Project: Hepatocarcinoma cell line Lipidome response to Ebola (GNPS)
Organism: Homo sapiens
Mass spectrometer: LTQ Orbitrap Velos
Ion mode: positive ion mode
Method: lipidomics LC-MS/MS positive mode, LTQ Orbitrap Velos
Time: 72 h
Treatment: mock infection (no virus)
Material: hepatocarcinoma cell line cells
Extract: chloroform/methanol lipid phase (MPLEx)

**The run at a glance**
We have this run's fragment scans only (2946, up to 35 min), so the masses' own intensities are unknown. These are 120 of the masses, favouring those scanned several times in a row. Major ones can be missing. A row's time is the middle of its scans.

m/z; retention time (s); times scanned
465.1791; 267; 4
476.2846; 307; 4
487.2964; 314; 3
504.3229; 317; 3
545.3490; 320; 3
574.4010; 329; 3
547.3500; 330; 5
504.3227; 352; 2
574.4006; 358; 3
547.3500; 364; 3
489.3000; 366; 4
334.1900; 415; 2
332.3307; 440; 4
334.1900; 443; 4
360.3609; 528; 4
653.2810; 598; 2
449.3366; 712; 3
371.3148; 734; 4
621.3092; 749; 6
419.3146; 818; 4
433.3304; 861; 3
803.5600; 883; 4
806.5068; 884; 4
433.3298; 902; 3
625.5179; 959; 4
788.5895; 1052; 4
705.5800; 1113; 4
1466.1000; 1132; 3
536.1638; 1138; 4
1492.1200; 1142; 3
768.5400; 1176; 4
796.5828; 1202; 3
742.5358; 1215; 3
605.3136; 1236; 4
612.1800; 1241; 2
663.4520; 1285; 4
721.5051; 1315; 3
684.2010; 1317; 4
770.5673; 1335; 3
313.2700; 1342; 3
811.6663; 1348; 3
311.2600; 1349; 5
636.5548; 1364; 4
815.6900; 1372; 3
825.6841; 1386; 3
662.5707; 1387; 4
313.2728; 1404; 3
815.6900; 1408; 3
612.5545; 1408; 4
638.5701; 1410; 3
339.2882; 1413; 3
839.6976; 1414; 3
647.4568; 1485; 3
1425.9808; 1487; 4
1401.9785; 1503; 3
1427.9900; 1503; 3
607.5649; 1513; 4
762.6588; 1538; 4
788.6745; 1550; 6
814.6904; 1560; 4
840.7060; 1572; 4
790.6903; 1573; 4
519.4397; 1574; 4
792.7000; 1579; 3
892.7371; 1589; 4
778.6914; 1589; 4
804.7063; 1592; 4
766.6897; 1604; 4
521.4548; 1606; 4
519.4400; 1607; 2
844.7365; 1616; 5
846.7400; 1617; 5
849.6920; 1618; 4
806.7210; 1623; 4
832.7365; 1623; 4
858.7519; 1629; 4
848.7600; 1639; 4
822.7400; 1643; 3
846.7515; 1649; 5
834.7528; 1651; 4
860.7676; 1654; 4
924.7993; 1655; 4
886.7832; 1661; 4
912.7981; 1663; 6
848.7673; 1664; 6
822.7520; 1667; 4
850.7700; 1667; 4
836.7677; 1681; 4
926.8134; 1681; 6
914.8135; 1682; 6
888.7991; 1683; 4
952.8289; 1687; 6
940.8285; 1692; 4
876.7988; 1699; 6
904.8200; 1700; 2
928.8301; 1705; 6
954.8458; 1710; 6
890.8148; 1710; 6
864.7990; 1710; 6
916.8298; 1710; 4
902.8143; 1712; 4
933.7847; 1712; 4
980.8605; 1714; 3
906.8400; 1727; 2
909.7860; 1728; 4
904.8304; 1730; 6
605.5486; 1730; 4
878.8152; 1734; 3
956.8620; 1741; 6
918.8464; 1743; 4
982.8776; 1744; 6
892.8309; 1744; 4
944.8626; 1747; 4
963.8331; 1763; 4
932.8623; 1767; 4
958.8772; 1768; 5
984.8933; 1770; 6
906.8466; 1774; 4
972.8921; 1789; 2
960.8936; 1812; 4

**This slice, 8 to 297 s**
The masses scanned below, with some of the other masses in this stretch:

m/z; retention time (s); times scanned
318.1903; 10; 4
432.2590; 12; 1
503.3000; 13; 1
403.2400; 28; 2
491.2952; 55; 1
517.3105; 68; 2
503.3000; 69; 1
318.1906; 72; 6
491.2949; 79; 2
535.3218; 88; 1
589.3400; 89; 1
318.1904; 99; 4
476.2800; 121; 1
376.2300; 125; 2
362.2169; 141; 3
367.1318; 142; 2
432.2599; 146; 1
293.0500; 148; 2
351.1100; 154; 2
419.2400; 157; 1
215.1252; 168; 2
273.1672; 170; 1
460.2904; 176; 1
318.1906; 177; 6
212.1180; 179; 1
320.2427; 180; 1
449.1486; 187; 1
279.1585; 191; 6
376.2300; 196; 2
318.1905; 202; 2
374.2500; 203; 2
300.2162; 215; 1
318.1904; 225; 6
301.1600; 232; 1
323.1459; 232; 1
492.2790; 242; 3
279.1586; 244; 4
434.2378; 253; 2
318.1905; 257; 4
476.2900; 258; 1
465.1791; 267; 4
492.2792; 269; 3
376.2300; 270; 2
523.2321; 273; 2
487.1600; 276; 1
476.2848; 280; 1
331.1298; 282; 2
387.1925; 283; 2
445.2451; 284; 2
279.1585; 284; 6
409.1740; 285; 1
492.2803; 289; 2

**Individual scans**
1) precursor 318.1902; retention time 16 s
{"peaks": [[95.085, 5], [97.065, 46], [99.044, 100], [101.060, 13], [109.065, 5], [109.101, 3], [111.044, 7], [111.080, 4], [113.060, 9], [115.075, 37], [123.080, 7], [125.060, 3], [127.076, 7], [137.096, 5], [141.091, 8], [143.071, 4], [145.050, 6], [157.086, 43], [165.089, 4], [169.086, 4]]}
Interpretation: C15H28NO6+; most likely C15H24O6 as [M+NH4]+. No structure assigned. (p = 0.93).
Peak formulas, by exact mass:
169.086 = C9H13O3+
157.086 = C8H13O3+
145.050 = C6H9O4+
141.091 = C8H13O2+
137.096 = C9H13O+
127.076 = C7H11O2+
123.080 = C8H11O+
115.075 = C6H11O2+
113.060 = C6H9O2+
111.080 = C7H11O+
111.044 = C6H7O2+
109.065 = C7H9O+
101.060 = C5H9O2+
99.044 = C5H7O2+
97.065 = C6H9O+
95.085 = C7H11+

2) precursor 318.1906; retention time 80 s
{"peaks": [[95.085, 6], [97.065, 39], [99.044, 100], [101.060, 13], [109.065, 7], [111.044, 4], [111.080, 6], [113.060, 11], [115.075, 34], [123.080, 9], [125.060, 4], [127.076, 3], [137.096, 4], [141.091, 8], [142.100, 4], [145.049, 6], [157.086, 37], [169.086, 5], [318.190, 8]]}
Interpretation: C15H28NO6+; most likely C15H24O6 as [M+NH4]+. No structure assigned. (p = 0.93).
Peak formulas, by exact mass:
318.190 = C15H28NO6+ precursor
169.086 = C9H13O3+
157.086 = C8H13O3+
145.049 = C6H9O4+
141.091 = C8H13O2+
125.060 = C7H9O2+
123.080 = C8H11O+
115.075 = C6H11O2+
113.060 = C6H9O2+
111.080 = C7H11O+
111.044 = C6H7O2+
109.065 = C7H9O+
101.060 = C5H9O2+
99.044 = C5H7O2+
97.065 = C6H9O+
95.085 = C7H11+

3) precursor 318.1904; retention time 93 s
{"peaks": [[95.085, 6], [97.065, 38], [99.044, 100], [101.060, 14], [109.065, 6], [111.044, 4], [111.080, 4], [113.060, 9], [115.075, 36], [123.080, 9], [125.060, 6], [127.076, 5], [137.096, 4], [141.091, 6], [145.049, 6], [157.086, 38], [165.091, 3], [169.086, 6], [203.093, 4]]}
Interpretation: C15H28NO6+; most likely C15H24O6 as [M+NH4]+. No structure assigned. (p = 0.93).
Peak formulas, by exact mass:
169.086 = C9H13O3+
157.086 = C8H13O3+
145.049 = C6H9O4+
141.091 = C8H13O2+
137.096 = C9H13O+
127.076 = C7H11O2+
125.060 = C7H9O2+
123.080 = C8H11O+
115.075 = C6H11O2+
113.060 = C6H9O2+
111.044 = C6H7O2+
109.065 = C7H9O+
101.060 = C5H9O2+
99.044 = C5H7O2+
97.065 = C6H9O+
95.085 = C7H11+

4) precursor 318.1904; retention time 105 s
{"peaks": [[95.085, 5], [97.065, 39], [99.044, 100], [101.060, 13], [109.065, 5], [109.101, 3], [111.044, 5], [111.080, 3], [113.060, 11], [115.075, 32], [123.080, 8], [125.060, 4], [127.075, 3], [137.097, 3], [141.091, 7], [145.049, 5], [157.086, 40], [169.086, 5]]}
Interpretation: C15H28NO6+; most likely C15H24O6 as [M+NH4]+. No structure assigned. (p = 0.93).
Peak formulas, by exact mass:
169.086 = C9H13O3+
157.086 = C8H13O3+
145.049 = C6H9O4+
141.091 = C8H13O2+
125.060 = C7H9O2+
123.080 = C8H11O+
115.075 = C6H11O2+
113.060 = C6H9O2+
111.044 = C6H7O2+
109.065 = C7H9O+
101.060 = C5H9O2+
99.044 = C5H7O2+
97.065 = C6H9O+
95.085 = C7H11+

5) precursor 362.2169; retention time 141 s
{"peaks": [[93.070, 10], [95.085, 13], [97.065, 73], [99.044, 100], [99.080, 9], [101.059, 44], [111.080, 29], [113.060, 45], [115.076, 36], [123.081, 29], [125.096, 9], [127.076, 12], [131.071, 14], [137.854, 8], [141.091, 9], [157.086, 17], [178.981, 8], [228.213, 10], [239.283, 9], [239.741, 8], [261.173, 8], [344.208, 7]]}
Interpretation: C17H32NO7+; most likely C17H28O7 as [M+NH4]+. No structure assigned. (p = 0.78).
Peak formulas, by exact mass:
344.208 = C17H30NO6+ (H2O lost)
157.086 = C8H13O3+
141.091 = C8H13O2+
131.071 = C6H11O3+
127.076 = C7H11O2+
125.096 = C8H13O+
123.081 = C8H11O+
115.076 = C6H11O2+
113.060 = C6H9O2+
111.080 = C7H11O+
101.059 = C5H9O2+
99.080 = C6H11O+
99.044 = C5H7O2+
97.065 = C6H9O+
95.085 = C7H11+
93.070 = C7H9+

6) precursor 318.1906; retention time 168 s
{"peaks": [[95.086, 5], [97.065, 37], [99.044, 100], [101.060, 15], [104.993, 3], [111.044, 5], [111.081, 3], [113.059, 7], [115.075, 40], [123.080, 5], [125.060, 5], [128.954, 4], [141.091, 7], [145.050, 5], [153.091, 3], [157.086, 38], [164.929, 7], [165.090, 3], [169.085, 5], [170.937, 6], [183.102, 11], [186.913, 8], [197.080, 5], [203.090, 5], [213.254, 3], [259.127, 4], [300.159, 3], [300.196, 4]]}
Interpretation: C15H28NO6+; most likely C15H24O6 as [M+NH4]+. No structure assigned. (p = 0.91).
Peak formulas, by exact mass:
203.090 = C9H15O5+
183.102 = C10H15O3+
169.085 = C9H13O3+
157.086 = C8H13O3+
145.050 = C6H9O4+
141.091 = C8H13O2+
125.060 = C7H9O2+
123.080 = C8H11O+
115.075 = C6H11O2+
113.059 = C6H9O2+
111.044 = C6H7O2+
101.060 = C5H9O2+
99.044 = C5H7O2+
97.065 = C6H9O+
95.086 = C7H11+

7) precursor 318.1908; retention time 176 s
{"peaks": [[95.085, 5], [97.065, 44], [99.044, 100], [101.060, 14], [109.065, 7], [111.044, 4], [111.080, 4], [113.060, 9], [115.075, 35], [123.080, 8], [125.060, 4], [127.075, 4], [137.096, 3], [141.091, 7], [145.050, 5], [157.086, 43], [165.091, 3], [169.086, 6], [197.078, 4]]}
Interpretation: C15H28NO6+; most likely C15H24O6 as [M+NH4]+. No structure assigned. (p = 0.93).
Peak formulas, by exact mass:
169.086 = C9H13O3+
157.086 = C8H13O3+
145.050 = C6H9O4+
141.091 = C8H13O2+
123.080 = C8H11O+
115.075 = C6H11O2+
113.060 = C6H9O2+
111.080 = C7H11O+
109.065 = C7H9O+
101.060 = C5H9O2+
99.044 = C5H7O2+
97.065 = C6H9O+
95.085 = C7H11+

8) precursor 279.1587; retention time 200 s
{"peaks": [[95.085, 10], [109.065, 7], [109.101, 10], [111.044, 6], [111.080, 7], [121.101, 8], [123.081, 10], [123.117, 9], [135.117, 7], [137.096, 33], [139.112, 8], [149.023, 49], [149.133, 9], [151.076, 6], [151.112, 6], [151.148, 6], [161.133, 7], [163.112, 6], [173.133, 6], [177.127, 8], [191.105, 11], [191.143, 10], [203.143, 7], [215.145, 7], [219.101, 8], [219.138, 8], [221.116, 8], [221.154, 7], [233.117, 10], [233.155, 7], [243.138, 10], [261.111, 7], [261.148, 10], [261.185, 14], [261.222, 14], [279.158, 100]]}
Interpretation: C16H23O4+; most likely C16H22O4 as [M+H]+. No structure assigned. (p = 0.99). Class: Benzene and substituted derivatives.
Peak formulas, by exact mass:
279.158 = C16H23O4+ precursor
261.148 = C16H21O3+ (H2O lost)
243.138 = C16H19O2+ (2 H2O lost)
233.155 = C15H21O2+ (CH2O2 lost)
233.117 = C14H17O3+ (C2H6O lost)
221.154 = C14H21O2+ (C2H2O2 lost)
219.138 = C14H19O2+ (C2H4O2 lost)
219.101 = C13H15O3+ (C3H8O lost)
203.143 = C14H19O+ (C2H4O3 lost)
191.143 = C13H19O+ (C3H4O3 lost)
177.127 = C12H17O+
173.133 = C13H17+
163.112 = C11H15O+
161.133 = C12H17+
151.148 = C11H19+
151.112 = C10H15O+
151.076 = C9H11O2+
149.133 = C11H17+
149.023 = C8H5O3+
139.112 = C9H15O+
137.096 = C9H13O+
135.117 = C10H15+
123.117 = C9H15+
123.081 = C8H11O+
121.101 = C9H13+
111.080 = C7H11O+
111.044 = C6H7O2+
109.101 = C8H13+
109.065 = C7H9O+
95.085 = C7H11+
Structure candidates for C16H22O4 [M+H]+, most likely first:
0.12 Dibutyl phthalate, CCCCOC(=O)c1ccccc1C(=O)OCCCC
0.88 none of these

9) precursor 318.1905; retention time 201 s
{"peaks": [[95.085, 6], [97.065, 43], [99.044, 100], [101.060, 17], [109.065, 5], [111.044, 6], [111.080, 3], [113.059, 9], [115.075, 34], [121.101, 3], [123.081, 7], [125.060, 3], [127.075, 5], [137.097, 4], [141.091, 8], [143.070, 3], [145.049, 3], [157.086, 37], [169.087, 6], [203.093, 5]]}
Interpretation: C15H28NO6+; most likely C15H24O6 as [M+NH4]+. No structure assigned. (p = 0.93).
Peak formulas, by exact mass:
169.087 = C9H13O3+
157.086 = C8H13O3+
141.091 = C8H13O2+
127.075 = C7H11O2+
123.081 = C8H11O+
115.075 = C6H11O2+
113.059 = C6H9O2+
111.044 = C6H7O2+
109.065 = C7H9O+
101.060 = C5H9O2+
99.044 = C5H7O2+
97.065 = C6H9O+
95.085 = C7H11+

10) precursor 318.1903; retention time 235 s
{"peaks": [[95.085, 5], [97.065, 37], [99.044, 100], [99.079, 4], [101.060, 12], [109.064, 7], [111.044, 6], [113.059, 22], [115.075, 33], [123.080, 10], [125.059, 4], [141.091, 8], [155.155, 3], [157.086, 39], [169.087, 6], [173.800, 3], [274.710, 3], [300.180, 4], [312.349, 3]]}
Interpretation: C15H28NO6+; most likely C15H24O6 as [M+NH4]+. No structure assigned. (p = 0.87).
Peak formulas, by exact mass:
300.180 = C15H26NO5+ (H2O lost)
169.087 = C9H13O3+
157.086 = C8H13O3+
141.091 = C8H13O2+
123.080 = C8H11O+
115.075 = C6H11O2+
113.059 = C6H9O2+
111.044 = C6H7O2+
109.064 = C7H9O+
101.060 = C5H9O2+
99.044 = C5H7O2+
97.065 = C6H9O+
95.085 = C7H11+
Structure candidates for C15H24O6 [M+NH4]+, most likely first:
0.11 CC=COC1C(C2COC(C)(C)O2)OC2OC(C)(C)OC21
0.89 none of these

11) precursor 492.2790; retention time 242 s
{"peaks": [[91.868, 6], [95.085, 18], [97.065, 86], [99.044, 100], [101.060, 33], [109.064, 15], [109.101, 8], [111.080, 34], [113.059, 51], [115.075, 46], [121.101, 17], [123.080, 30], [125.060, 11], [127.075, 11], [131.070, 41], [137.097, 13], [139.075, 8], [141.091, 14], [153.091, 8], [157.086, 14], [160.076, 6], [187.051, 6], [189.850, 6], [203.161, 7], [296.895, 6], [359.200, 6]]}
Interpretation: Ion formula C23H42NO10+; adduct and structure open. (p = 0.95).
Peak formulas, by exact mass:
160.076 = C10H10NO+
157.086 = C8H13O3+
153.091 = C9H13O2+
141.091 = C8H13O2+
139.075 = C8H11O2+
137.097 = C9H13O+
131.070 = C6H11O3+
127.075 = C7H11O2+
125.060 = C7H9O2+
123.080 = C8H11O+
121.101 = C9H13+
115.075 = C6H11O2+
113.059 = C6H9O2+
111.080 = C7H11O+
109.101 = C8H13+
109.064 = C7H9O+
101.060 = C5H9O2+
99.044 = C5H7O2+
97.065 = C6H9O+
95.085 = C7H11+

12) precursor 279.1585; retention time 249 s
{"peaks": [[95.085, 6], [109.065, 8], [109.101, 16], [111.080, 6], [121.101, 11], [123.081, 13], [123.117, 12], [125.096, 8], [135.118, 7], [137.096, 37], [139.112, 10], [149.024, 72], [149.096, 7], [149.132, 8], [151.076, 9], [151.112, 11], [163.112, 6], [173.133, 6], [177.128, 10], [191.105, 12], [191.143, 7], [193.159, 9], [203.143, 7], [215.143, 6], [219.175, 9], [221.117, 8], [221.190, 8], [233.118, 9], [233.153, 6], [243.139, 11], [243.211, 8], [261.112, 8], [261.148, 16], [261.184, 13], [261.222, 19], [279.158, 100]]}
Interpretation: Ion formula C16H23O4+; adduct and structure open. (p = 1.00). Class: Benzene and substituted derivatives.
Peak formulas, by exact mass:
279.158 = C16H23O4+ precursor
261.148 = C16H21O3+ (H2O lost)
233.153 = C15H21O2+ (CH2O2 lost)
233.118 = C14H17O3+ (C2H6O lost)
221.117 = C13H17O3+ (C3H6O lost)
215.143 = C15H19O+ (CH2O2 + H2O lost)
203.143 = C14H19O+ (C2H4O3 lost)
193.159 = C13H21O+ (C3H2O3 lost)
191.143 = C13H19O+ (C3H4O3 lost)
177.128 = C12H17O+
173.133 = C13H17+
163.112 = C11H15O+
151.112 = C10H15O+
151.076 = C9H11O2+
149.132 = C11H17+
149.096 = C10H13O+
149.024 = C8H5O3+
139.112 = C9H15O+
137.096 = C9H13O+
135.118 = C10H15+
125.096 = C8H13O+
123.117 = C9H15+
123.081 = C8H11O+
121.101 = C9H13+
111.080 = C7H11O+
109.101 = C8H13+
109.065 = C7H9O+
95.085 = C7H11+

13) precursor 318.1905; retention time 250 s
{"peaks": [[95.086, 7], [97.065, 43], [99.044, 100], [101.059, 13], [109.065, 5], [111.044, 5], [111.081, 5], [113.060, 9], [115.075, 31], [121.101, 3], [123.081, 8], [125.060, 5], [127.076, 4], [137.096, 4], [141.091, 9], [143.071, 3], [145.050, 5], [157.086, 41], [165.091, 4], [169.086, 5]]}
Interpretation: Ion formula C15H28NO6+; adduct and structure open. (p = 0.98).
Peak formulas, by exact mass:
169.086 = C9H13O3+
157.086 = C8H13O3+
145.050 = C6H9O4+
141.091 = C8H13O2+
125.060 = C7H9O2+
123.081 = C8H11O+
115.075 = C6H11O2+
113.060 = C6H9O2+
111.081 = C7H11O+
111.044 = C6H7O2+
109.065 = C7H9O+
101.059 = C5H9O2+
99.044 = C5H7O2+
97.065 = C6H9O+
95.086 = C7H11+

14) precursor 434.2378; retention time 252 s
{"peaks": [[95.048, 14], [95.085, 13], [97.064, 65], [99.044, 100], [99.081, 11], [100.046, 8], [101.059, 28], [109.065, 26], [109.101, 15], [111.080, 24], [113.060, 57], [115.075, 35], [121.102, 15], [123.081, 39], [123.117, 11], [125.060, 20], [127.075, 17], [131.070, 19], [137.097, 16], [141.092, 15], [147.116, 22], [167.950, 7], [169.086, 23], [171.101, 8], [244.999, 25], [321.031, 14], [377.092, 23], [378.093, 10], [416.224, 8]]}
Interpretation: Tentative composition C20H36NO9+. (p = 0.71).
Peak formulas, by exact mass:
171.101 = C9H15O3+
169.086 = C9H13O3+
147.116 = C11H15+
137.097 = C9H13O+
131.070 = C6H11O3+
127.075 = C7H11O2+
125.060 = C7H9O2+
123.117 = C9H15+
123.081 = C8H11O+
121.102 = C9H13+
115.075 = C6H11O2+
113.060 = C6H9O2+
111.080 = C7H11O+
109.101 = C8H13+
109.065 = C7H9O+
101.059 = C5H9O2+
99.081 = C6H11O+
99.044 = C5H7O2+
97.064 = C6H9O+
95.085 = C7H11+
95.048 = C6H7O+

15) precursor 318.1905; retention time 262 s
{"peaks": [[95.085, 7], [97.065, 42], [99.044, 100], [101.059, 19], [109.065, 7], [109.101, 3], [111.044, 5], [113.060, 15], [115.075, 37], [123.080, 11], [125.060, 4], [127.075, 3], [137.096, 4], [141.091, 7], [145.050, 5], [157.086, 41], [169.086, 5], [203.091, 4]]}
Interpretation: Ion formula C15H28NO6+; adduct and structure open. (p = 0.98).
Peak formulas, by exact mass:
169.086 = C9H13O3+
157.086 = C8H13O3+
145.050 = C6H9O4+
141.091 = C8H13O2+
125.060 = C7H9O2+
123.080 = C8H11O+
115.075 = C6H11O2+
113.060 = C6H9O2+
111.044 = C6H7O2+
109.065 = C7H9O+
101.059 = C5H9O2+
99.044 = C5H7O2+
97.065 = C6H9O+
95.085 = C7H11+

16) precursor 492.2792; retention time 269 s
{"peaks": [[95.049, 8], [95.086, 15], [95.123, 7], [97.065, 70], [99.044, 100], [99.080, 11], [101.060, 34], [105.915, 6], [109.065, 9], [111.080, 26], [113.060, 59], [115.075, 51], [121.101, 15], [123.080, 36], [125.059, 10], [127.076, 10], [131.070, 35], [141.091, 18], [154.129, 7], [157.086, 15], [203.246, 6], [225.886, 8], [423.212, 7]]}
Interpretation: Ion formula C23H42NO10+; adduct and structure open. (p = 0.95).
Peak formulas, by exact mass:
157.086 = C8H13O3+
141.091 = C8H13O2+
131.070 = C6H11O3+
127.076 = C7H11O2+
125.059 = C7H9O2+
123.080 = C8H11O+
121.101 = C9H13+
115.075 = C6H11O2+
113.060 = C6H9O2+
111.080 = C7H11O+
109.065 = C7H9O+
101.060 = C5H9O2+
99.080 = C6H11O+
99.044 = C5H7O2+
97.065 = C6H9O+
95.086 = C7H11+
95.049 = C6H7O+

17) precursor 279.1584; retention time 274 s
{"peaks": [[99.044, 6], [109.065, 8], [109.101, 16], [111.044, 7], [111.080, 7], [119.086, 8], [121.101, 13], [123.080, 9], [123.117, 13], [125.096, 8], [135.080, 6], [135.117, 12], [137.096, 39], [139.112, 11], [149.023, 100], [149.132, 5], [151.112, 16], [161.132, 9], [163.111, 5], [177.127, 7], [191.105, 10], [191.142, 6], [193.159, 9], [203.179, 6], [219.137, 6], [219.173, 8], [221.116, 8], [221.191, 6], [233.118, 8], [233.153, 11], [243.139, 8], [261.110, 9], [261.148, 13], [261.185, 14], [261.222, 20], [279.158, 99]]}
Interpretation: C16H23O4+; most likely C16H22O4 as [M+H]+. No structure assigned. (p = 0.93). Class: Benzene and substituted derivatives.
Peak formulas, by exact mass:
279.158 = C16H23O4+ precursor
261.148 = C16H21O3+ (H2O lost)
243.139 = C16H19O2+ (2 H2O lost)
233.153 = C15H21O2+ (CH2O2 lost)
233.118 = C14H17O3+ (C2H6O lost)
219.137 = C14H19O2+ (C2H4O2 lost)
193.159 = C13H21O+ (C3H2O3 lost)
191.142 = C13H19O+ (C3H4O3 lost)
177.127 = C12H17O+
163.111 = C11H15O+
161.132 = C12H17+
151.112 = C10H15O+
149.132 = C11H17+
149.023 = C8H5O3+
139.112 = C9H15O+
137.096 = C9H13O+
135.117 = C10H15+
135.080 = C9H11O+
125.096 = C8H13O+
123.117 = C9H15+
123.080 = C8H11O+
121.101 = C9H13+
119.086 = C9H11+
111.080 = C7H11O+
111.044 = C6H7O2+
109.101 = C8H13+
109.065 = C7H9O+
99.044 = C5H7O2+

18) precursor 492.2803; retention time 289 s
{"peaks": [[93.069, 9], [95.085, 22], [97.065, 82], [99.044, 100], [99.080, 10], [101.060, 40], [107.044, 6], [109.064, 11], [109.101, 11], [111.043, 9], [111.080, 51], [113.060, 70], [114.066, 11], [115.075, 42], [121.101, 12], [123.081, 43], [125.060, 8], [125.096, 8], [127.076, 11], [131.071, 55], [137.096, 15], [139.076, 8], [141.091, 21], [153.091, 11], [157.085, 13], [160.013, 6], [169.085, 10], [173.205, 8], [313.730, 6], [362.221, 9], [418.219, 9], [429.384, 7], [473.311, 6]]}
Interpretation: Ion formula C23H42NO10+; adduct and structure open. (p = 0.95).
Peak formulas, by exact mass:
169.085 = C9H13O3+
157.085 = C8H13O3+
153.091 = C9H13O2+
141.091 = C8H13O2+
139.076 = C8H11O2+
137.096 = C9H13O+
131.071 = C6H11O3+
127.076 = C7H11O2+
125.096 = C8H13O+
125.060 = C7H9O2+
123.081 = C8H11O+
121.101 = C9H13+
115.075 = C6H11O2+
113.060 = C6H9O2+
111.080 = C7H11O+
111.043 = C6H7O2+
109.101 = C8H13+
109.064 = C7H9O+
101.060 = C5H9O2+
99.080 = C6H11O+
99.044 = C5H7O2+
97.065 = C6H9O+
95.085 = C7H11+
93.069 = C7H9+

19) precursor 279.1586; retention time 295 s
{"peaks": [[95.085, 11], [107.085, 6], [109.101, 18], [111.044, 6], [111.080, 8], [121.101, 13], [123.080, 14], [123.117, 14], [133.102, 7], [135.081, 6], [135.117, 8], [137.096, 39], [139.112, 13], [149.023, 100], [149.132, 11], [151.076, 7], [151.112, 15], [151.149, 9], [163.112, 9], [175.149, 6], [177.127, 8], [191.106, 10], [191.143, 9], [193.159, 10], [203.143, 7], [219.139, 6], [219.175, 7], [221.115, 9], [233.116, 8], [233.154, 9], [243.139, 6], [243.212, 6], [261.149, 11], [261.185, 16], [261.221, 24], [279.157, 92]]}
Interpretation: Ion formula C16H23O4+; adduct and structure open. (p = 1.00). Class: Benzene and substituted derivatives.
Peak formulas, by exact mass:
279.157 = C16H23O4+ precursor
261.149 = C16H21O3+ (H2O lost)
233.154 = C15H21O2+ (CH2O2 lost)
203.143 = C14H19O+ (C2H4O3 lost)
193.159 = C13H21O+ (C3H2O3 lost)
191.143 = C13H19O+ (C3H4O3 lost)
191.106 = C12H15O2+ (C4H8O2 lost)
177.127 = C12H17O+
175.149 = C13H19+
163.112 = C11H15O+
151.149 = C11H19+
151.112 = C10H15O+
151.076 = C9H11O2+
149.132 = C11H17+
149.023 = C8H5O3+
139.112 = C9H15O+
137.096 = C9H13O+
135.117 = C10H15+
135.081 = C9H11O+
133.102 = C10H13+
123.117 = C9H15+
123.080 = C8H11O+
121.101 = C9H13+
111.080 = C7H11O+
111.044 = C6H7O2+
109.101 = C8H13+
107.085 = C8H11+
95.085 = C7H11+

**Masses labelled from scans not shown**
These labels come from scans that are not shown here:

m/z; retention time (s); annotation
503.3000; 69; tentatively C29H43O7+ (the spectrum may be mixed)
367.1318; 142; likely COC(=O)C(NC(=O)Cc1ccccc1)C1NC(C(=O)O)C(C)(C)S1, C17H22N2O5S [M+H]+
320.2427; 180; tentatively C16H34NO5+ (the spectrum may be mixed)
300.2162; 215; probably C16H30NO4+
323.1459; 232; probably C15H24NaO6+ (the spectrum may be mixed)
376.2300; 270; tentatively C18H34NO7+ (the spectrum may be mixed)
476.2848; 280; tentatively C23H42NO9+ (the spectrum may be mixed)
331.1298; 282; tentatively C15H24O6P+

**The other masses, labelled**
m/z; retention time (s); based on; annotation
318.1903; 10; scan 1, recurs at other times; probably C15H24O6 [M+NH4]+ (perhaps background, or a peak's tail)
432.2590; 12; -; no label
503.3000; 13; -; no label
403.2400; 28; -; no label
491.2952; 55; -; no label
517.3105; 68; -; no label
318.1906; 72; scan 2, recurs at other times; probably C15H24O6 [M+NH4]+ (perhaps background, or a peak's tail)
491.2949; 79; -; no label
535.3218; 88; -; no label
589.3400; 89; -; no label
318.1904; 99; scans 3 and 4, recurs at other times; probably C15H24O6 [M+NH4]+ (perhaps background, or a peak's tail)
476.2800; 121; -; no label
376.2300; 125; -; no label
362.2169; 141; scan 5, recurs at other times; probably C17H28O7 [M+NH4]+ (perhaps background, or a peak's tail)
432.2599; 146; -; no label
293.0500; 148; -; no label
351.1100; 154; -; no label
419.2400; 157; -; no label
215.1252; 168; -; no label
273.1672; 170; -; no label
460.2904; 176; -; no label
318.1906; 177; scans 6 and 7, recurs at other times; probably C15H24O6 [M+NH4]+ (perhaps background, or a peak's tail)
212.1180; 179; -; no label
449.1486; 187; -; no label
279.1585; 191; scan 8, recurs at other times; probably C16H22O4 [M+H]+ (perhaps background, or a peak's tail)
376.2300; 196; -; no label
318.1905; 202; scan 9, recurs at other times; probably C15H24O6 [M+NH4]+ (perhaps background, or a peak's tail)
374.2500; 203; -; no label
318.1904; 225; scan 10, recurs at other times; probably C15H24O6 [M+NH4]+ (perhaps background, or a peak's tail)
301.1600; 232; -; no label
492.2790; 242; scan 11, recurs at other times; C23H42NO10+ (perhaps background, or a peak's tail)
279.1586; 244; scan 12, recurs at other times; C16H23O4+ (perhaps background, or a peak's tail)
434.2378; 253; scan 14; tentatively C20H36NO9+
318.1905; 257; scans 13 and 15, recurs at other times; C15H28NO6+ (perhaps background, or a peak's tail)
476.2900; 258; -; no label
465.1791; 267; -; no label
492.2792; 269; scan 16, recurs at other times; C23H42NO10+ (perhaps background, or a peak's tail)
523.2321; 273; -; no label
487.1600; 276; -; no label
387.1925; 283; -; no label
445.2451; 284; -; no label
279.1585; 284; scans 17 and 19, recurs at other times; probably C16H22O4 [M+H]+ (perhaps background, or a peak's tail)
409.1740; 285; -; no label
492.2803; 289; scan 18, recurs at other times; C23H42NO10+ (perhaps background, or a peak's tail)